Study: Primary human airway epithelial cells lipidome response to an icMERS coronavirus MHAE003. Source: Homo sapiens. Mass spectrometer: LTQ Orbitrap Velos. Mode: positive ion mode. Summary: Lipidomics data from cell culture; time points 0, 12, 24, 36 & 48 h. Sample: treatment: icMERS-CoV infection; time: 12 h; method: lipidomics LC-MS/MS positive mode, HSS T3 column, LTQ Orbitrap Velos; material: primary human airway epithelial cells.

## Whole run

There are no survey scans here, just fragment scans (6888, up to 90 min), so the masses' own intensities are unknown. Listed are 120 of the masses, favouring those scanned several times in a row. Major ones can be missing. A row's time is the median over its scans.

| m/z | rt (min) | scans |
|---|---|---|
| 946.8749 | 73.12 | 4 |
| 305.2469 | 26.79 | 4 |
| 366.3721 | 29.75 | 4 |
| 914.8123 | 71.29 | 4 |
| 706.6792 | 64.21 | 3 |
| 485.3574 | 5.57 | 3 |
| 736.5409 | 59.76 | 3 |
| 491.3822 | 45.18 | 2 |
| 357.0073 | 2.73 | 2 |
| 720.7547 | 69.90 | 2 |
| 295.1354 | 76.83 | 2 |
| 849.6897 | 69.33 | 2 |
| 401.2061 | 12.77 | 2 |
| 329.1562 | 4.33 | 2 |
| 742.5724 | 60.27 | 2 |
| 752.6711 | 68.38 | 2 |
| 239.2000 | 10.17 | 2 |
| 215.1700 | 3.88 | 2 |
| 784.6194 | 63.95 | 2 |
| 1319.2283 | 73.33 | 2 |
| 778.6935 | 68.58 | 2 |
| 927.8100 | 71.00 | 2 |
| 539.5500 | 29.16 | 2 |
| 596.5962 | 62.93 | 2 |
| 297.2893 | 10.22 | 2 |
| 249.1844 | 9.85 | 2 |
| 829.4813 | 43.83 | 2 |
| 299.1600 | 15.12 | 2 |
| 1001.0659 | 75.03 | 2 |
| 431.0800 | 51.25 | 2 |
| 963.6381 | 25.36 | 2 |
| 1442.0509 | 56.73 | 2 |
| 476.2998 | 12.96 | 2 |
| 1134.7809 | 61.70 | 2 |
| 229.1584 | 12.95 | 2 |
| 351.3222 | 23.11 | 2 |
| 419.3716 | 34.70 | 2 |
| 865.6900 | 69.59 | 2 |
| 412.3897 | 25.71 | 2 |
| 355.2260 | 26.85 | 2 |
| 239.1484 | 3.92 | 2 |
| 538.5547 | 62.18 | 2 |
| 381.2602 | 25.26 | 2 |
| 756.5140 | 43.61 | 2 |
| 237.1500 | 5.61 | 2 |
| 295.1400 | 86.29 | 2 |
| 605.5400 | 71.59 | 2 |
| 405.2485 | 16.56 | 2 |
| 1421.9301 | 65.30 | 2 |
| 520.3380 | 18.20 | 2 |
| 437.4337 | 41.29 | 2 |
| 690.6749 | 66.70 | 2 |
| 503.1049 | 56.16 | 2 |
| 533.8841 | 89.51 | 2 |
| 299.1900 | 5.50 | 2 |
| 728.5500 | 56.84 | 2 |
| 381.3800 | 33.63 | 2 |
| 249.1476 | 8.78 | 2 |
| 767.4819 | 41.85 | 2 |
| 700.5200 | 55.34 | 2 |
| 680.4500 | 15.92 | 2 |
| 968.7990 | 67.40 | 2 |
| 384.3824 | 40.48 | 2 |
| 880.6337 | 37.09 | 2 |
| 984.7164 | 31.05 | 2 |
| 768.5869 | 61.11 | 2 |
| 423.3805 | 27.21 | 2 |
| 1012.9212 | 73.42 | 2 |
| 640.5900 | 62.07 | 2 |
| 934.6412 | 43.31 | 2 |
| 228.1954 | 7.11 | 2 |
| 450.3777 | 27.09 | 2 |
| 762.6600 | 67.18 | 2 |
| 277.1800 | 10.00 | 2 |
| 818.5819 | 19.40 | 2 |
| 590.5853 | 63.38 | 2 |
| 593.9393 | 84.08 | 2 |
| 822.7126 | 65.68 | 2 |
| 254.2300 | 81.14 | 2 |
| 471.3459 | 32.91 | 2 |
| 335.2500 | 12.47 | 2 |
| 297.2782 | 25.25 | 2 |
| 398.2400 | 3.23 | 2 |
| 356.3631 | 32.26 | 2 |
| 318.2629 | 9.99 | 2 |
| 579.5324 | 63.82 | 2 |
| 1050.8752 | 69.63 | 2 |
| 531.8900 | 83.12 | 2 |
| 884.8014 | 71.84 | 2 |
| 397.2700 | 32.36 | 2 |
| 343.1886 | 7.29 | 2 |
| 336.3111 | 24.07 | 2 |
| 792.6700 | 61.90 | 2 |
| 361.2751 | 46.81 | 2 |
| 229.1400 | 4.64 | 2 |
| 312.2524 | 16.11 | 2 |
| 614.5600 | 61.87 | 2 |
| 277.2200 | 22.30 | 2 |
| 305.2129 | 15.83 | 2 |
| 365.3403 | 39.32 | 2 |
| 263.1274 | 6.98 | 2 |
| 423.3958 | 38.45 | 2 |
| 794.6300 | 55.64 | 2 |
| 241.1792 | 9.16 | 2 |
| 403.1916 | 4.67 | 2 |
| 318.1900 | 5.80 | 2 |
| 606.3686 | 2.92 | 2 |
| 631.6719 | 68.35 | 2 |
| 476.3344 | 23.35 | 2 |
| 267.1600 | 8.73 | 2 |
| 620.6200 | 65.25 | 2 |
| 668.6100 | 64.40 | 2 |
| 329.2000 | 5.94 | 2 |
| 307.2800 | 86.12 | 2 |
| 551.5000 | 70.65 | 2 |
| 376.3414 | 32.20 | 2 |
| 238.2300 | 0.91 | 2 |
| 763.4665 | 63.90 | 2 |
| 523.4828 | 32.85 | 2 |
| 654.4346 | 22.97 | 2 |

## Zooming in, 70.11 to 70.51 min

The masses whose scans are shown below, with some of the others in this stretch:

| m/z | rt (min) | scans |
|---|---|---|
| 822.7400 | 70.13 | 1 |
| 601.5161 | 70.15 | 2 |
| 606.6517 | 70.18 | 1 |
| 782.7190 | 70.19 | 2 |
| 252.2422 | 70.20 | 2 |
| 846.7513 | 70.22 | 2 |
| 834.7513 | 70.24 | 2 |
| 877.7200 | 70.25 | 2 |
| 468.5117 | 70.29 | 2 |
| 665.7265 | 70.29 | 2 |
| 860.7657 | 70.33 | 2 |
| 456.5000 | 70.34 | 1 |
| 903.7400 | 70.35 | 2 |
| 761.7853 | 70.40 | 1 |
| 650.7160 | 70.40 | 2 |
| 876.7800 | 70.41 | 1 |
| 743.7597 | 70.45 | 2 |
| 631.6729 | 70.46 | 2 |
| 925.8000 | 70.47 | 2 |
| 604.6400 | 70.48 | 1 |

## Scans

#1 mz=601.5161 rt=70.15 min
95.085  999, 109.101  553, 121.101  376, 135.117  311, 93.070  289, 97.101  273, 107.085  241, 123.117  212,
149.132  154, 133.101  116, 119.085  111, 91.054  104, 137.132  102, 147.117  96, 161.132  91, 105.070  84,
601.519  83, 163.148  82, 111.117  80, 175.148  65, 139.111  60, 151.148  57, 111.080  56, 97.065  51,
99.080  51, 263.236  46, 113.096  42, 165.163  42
Ion C39H69O4+, likely [M+H-H2O]+ of C39H70O5; structure open.
Peaks:
91.054 C7H7+
93.070 C7H9+
95.085 C7H11+
97.065 C6H9O+
97.101 C7H13+
99.080 C6H11O+
105.070 C8H9+
107.085 C8H11+
109.101 C8H13+
111.080 C7H11O+
111.117 C8H15+
113.096 C7H13O+
119.085 C9H11+
121.101 C9H13+
123.117 C9H15+
133.101 C10H13+
135.117 C10H15+
137.132 C10H17+
139.111 C9H15O+
147.117 C11H15+
149.132 C11H17+
151.148 C11H19+
161.132 C12H17+
163.148 C12H19+
165.163 C12H21+
175.148 C13H19+
263.236 C18H31O+
601.519 C39H69O4+ precursor

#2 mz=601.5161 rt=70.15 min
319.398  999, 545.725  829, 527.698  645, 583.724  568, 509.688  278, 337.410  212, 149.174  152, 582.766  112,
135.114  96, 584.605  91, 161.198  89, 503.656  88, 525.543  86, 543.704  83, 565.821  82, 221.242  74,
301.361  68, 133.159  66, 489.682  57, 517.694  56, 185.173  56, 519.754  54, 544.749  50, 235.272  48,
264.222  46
Ion formula probably C39H69O4+. A better scan would help confirm this.

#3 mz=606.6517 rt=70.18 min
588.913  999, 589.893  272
Reads as inorganic or metal-containing ion. A better scan would help confirm this.

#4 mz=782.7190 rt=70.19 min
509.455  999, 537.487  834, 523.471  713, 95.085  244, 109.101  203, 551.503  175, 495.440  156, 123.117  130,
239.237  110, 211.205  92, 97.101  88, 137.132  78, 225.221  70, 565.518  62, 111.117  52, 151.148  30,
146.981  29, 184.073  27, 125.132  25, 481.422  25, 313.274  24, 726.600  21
triacylglycerol; TG 45:0; C48H92O6; [M+NH4]+.
Peaks:
95.085 C7H11+
97.101 C7H13+
109.101 C8H13+
111.117 C8H15+
123.117 C9H15+
137.132 C10H17+
211.205 C14H27O+
225.221 C15H29O+
239.237 C16H31O+
495.440 C31H59O4+
509.455 C32H61O4+
523.471 C33H63O4+
537.487 C34H65O4+
551.503 C35H67O4+
565.518 C36H69O4+

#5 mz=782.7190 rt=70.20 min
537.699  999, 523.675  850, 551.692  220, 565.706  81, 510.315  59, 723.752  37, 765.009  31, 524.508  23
The ion is C48H96NO6+. A better scan would help confirm this.

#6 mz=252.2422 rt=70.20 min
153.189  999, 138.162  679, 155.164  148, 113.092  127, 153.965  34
The ion is C15H30N3+. A better scan would help confirm this. Some main peaks are unassigned, so the spectrum may be mixed.

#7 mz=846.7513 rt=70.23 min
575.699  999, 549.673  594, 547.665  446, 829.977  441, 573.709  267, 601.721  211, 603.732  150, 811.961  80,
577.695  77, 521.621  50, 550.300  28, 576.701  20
Ion formula probably C53H100NO6+.

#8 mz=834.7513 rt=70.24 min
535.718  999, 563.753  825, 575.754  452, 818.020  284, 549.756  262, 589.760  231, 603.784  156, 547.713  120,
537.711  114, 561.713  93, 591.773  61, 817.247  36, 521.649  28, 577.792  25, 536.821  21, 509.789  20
Ion formula probably C52H100NO6+.

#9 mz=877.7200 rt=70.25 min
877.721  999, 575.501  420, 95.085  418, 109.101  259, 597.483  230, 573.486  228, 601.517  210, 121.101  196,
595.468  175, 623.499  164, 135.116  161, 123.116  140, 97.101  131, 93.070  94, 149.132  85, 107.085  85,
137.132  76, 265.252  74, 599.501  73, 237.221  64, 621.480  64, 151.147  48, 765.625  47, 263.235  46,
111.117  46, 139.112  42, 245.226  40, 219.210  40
Ion C55H98NaO6+, likely [M+Na]+ of C55H98O6; structure open. Class: Glycerolipids. A better scan would help confirm this.
Peaks:
93.070 C7H9+
95.085 C7H11+
97.101 C7H13+
107.085 C8H11+
109.101 C8H13+
111.117 C8H15+
121.101 C9H13+
123.116 C9H15+
135.116 C10H15+
137.132 C10H17+
139.112 C9H15O+
149.132 C11H17+
151.147 C11H19+
219.210 C16H27+
237.221 C16H29O+
245.226 C18H29+
265.252 C18H33O+
621.480 C39H66NaO4+
877.721 C55H98NaO6+ precursor

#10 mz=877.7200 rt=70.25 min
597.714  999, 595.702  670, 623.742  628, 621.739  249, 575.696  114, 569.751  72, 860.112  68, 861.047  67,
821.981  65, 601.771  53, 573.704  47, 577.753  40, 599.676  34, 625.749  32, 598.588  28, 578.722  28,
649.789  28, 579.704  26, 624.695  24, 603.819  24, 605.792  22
Ion formula probably C55H98NaO6+. A better scan would help confirm this.

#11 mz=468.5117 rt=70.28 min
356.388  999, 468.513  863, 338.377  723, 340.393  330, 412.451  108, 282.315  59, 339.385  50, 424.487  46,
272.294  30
Ion C31H66NO+, likely [M]+ of C31H66NO; structure open.
Peaks:
282.315 C19H40N+ (C12H26O lost)
338.377 C23H48N+ (C8H18O lost)
340.393 C23H50N+ (C8H16O lost)
356.388 C23H50NO+ (C8H16 lost)
412.451 C27H58NO+ (C4H8 lost)
424.487 C29H62N+ (C2H4O lost)
468.513 C31H66NO+ precursor

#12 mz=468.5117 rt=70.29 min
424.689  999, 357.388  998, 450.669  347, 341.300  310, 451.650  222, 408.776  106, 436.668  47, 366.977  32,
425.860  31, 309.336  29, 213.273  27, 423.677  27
The ion is C31H66NO+. A better scan would help confirm this.

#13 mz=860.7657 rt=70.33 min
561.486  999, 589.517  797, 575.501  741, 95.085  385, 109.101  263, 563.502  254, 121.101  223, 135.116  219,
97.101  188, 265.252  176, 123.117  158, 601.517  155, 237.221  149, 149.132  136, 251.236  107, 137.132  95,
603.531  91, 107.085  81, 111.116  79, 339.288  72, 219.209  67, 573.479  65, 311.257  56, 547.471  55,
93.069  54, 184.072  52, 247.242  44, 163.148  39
Level 3: TG 51:3 | C54H98O6 | [M+NH4]+.
Peaks:
93.069 C7H9+
95.085 C7H11+
97.101 C7H13+
107.085 C8H11+
109.101 C8H13+
111.116 C8H15+
121.101 C9H13+
123.117 C9H15+
135.116 C10H15+
137.132 C10H17+
149.132 C11H17+
219.209 C16H27+
237.221 C16H29O+
247.242 C18H31+
251.236 C17H31O+
265.252 C18H33O+
311.257 C19H35O3+
339.288 C21H39O3+
547.471 C35H63O4+
561.486 C36H65O4+
563.502 C36H67O4+
575.501 C37H67O4+
589.517 C38H69O4+
601.517 C39H69O4+
603.531 C39H71O4+

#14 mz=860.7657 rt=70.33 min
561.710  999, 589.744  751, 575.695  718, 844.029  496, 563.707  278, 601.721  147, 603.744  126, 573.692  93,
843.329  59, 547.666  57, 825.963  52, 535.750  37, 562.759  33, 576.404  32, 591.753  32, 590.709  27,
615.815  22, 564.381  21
The ion is C54H102NO6+. A better scan would help confirm this.

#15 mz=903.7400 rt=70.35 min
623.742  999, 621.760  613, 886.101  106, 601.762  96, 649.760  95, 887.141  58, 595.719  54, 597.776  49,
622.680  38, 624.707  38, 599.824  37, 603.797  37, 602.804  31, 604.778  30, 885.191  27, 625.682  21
The ion is C57H100NaO6+. A better scan would help confirm this.

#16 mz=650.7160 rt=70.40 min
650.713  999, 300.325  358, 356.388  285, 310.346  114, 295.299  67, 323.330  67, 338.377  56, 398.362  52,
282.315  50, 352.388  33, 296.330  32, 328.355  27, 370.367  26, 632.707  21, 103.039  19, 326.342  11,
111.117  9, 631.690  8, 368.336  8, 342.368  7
Candidate ion formulas, none certain: C44H92NO+ 0.82. The first would be C44H91NO as [M+H]+. Under C44H92NO+: assigned ions: 632.707 C44H90N+, 356.388 C23H50NO+, 338.377 C23H48N+, 328.355 C21H46NO+, 323.330 C22H43O+, 310.346 C21H44N+, 300.325 C19H42NO+, 296.330 C20H42N+, 295.299 C20H39O+, 282.315 C19H40N+.

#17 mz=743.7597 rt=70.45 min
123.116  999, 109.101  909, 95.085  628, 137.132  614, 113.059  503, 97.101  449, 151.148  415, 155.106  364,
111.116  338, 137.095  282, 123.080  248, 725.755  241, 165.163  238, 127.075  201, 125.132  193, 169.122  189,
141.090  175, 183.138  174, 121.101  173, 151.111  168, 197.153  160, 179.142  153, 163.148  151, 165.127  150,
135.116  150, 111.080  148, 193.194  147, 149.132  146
Candidate ion formulas, none certain: C51H99O2+ 0.80. The first would be C51H98O2 as [M+H]+. Under C51H99O2+: fragments: 725.755 C51H97O+, 197.153 C12H21O2+, 193.194 C14H25+, 183.138 C11H19O2+, 179.142 C12H19O+, 169.122 C10H17O2+, 165.163 C12H21+, 165.127 C11H17O+, 163.148 C12H19+, 155.106 C9H15O2+, 151.148 C11H19+, 151.111 C10H15O+, 149.132 C11H17+, 141.090 C8H13O2+, 137.132 C10H17+, 137.095 C9H13O+, 135.116 C10H15+, 127.075 C7H11O2+, 125.132 C9H17+, 123.116 C9H15+, 123.080 C8H11O+, 121.101 C9H13+, 113.059 C6H9O2+, 111.116 C8H15+, 111.080 C7H11O+, 109.101 C8H13+, 97.101 C7H13+, 95.085 C7H11+.

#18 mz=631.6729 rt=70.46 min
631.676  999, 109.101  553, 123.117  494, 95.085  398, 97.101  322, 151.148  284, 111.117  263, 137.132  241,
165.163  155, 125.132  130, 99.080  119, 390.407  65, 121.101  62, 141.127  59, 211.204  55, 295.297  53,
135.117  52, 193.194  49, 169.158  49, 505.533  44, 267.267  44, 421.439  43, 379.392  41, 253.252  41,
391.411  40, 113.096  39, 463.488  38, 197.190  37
Ion formula probably C44H87O+.
Peaks:
95.085 C7H11+
97.101 C7H13+
99.080 C6H11O+
109.101 C8H13+
111.117 C8H15+
113.096 C7H13O+
121.101 C9H13+
123.117 C9H15+
125.132 C9H17+
135.117 C10H15+
137.132 C10H17+
141.127 C9H17O+
151.148 C11H19+
165.163 C12H21+
169.158 C11H21O+
193.194 C14H25+
197.190 C13H25O+
253.252 C17H33O+
267.267 C18H35O+
379.392 C26H51O+
421.439 C29H57O+
463.488 C32H63O+ (C12H24 lost)
505.533 C35H69O+ (C9H18 lost)
631.676 C44H87O+ precursor

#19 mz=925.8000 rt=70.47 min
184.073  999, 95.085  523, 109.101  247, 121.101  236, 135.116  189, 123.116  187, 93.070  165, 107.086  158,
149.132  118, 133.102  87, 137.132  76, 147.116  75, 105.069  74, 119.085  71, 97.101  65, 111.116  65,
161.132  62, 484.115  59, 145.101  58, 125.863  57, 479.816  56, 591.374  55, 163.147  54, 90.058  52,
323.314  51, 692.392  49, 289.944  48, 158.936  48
Low-mass fragments fit 163.147 C12H19+, 161.132 C12H17+, 149.132 C11H17+, 147.116 C11H15+, 145.101 C11H13+, 137.132 C10H17+, 135.116 C10H15+, 133.102 C10H13+, 123.116 C9H15+, 121.101 C9H13+, 119.085 C9H11+, 111.116 C8H15+, 109.101 C8H13+, 107.086 C8H11+, 105.069 C8H9+, 97.101 C7H13+, 95.085 C7H11+, 93.070 C7H9+.

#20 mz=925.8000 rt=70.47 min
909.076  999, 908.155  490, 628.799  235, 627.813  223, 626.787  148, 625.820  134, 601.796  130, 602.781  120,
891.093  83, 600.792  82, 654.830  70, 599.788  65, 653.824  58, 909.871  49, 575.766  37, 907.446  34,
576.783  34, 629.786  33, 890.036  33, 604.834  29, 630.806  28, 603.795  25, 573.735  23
Ion formula probably C59H106NO6+. What was isolated is the M+1 isotope of that ion.

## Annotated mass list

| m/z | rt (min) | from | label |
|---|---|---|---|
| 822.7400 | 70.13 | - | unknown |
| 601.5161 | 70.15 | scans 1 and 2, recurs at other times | probably C39H70O5 [M+H-H2O]+ (perhaps background, or a peak's tail) |
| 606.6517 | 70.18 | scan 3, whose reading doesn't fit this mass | unknown |
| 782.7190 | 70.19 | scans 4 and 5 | TG 45:0, C48H92O6 [M+NH4]+ |
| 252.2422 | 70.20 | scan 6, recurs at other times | probably C15H30N3+ (the spectrum may be mixed) (perhaps background, or a peak's tail) |
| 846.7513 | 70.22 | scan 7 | tentatively C53H100NO6+ |
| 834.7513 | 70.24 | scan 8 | tentatively C52H100NO6+ |
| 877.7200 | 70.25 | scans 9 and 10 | probably C55H98O6 [M+Na]+ |
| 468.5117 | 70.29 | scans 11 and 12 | probably C31H66NO [M]+ |
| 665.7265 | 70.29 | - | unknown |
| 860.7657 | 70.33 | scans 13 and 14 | TG 51:3, C54H98O6 [M+NH4]+ |
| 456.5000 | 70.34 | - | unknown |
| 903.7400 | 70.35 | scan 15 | probably C57H100NaO6+ |
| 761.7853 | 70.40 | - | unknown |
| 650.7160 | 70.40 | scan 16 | unknown |
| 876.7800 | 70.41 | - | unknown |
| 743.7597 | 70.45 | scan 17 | unknown |
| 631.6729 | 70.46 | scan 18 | tentatively C44H87O+ |
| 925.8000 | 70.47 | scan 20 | perhaps an isotope peak of C59H106NO6+ |
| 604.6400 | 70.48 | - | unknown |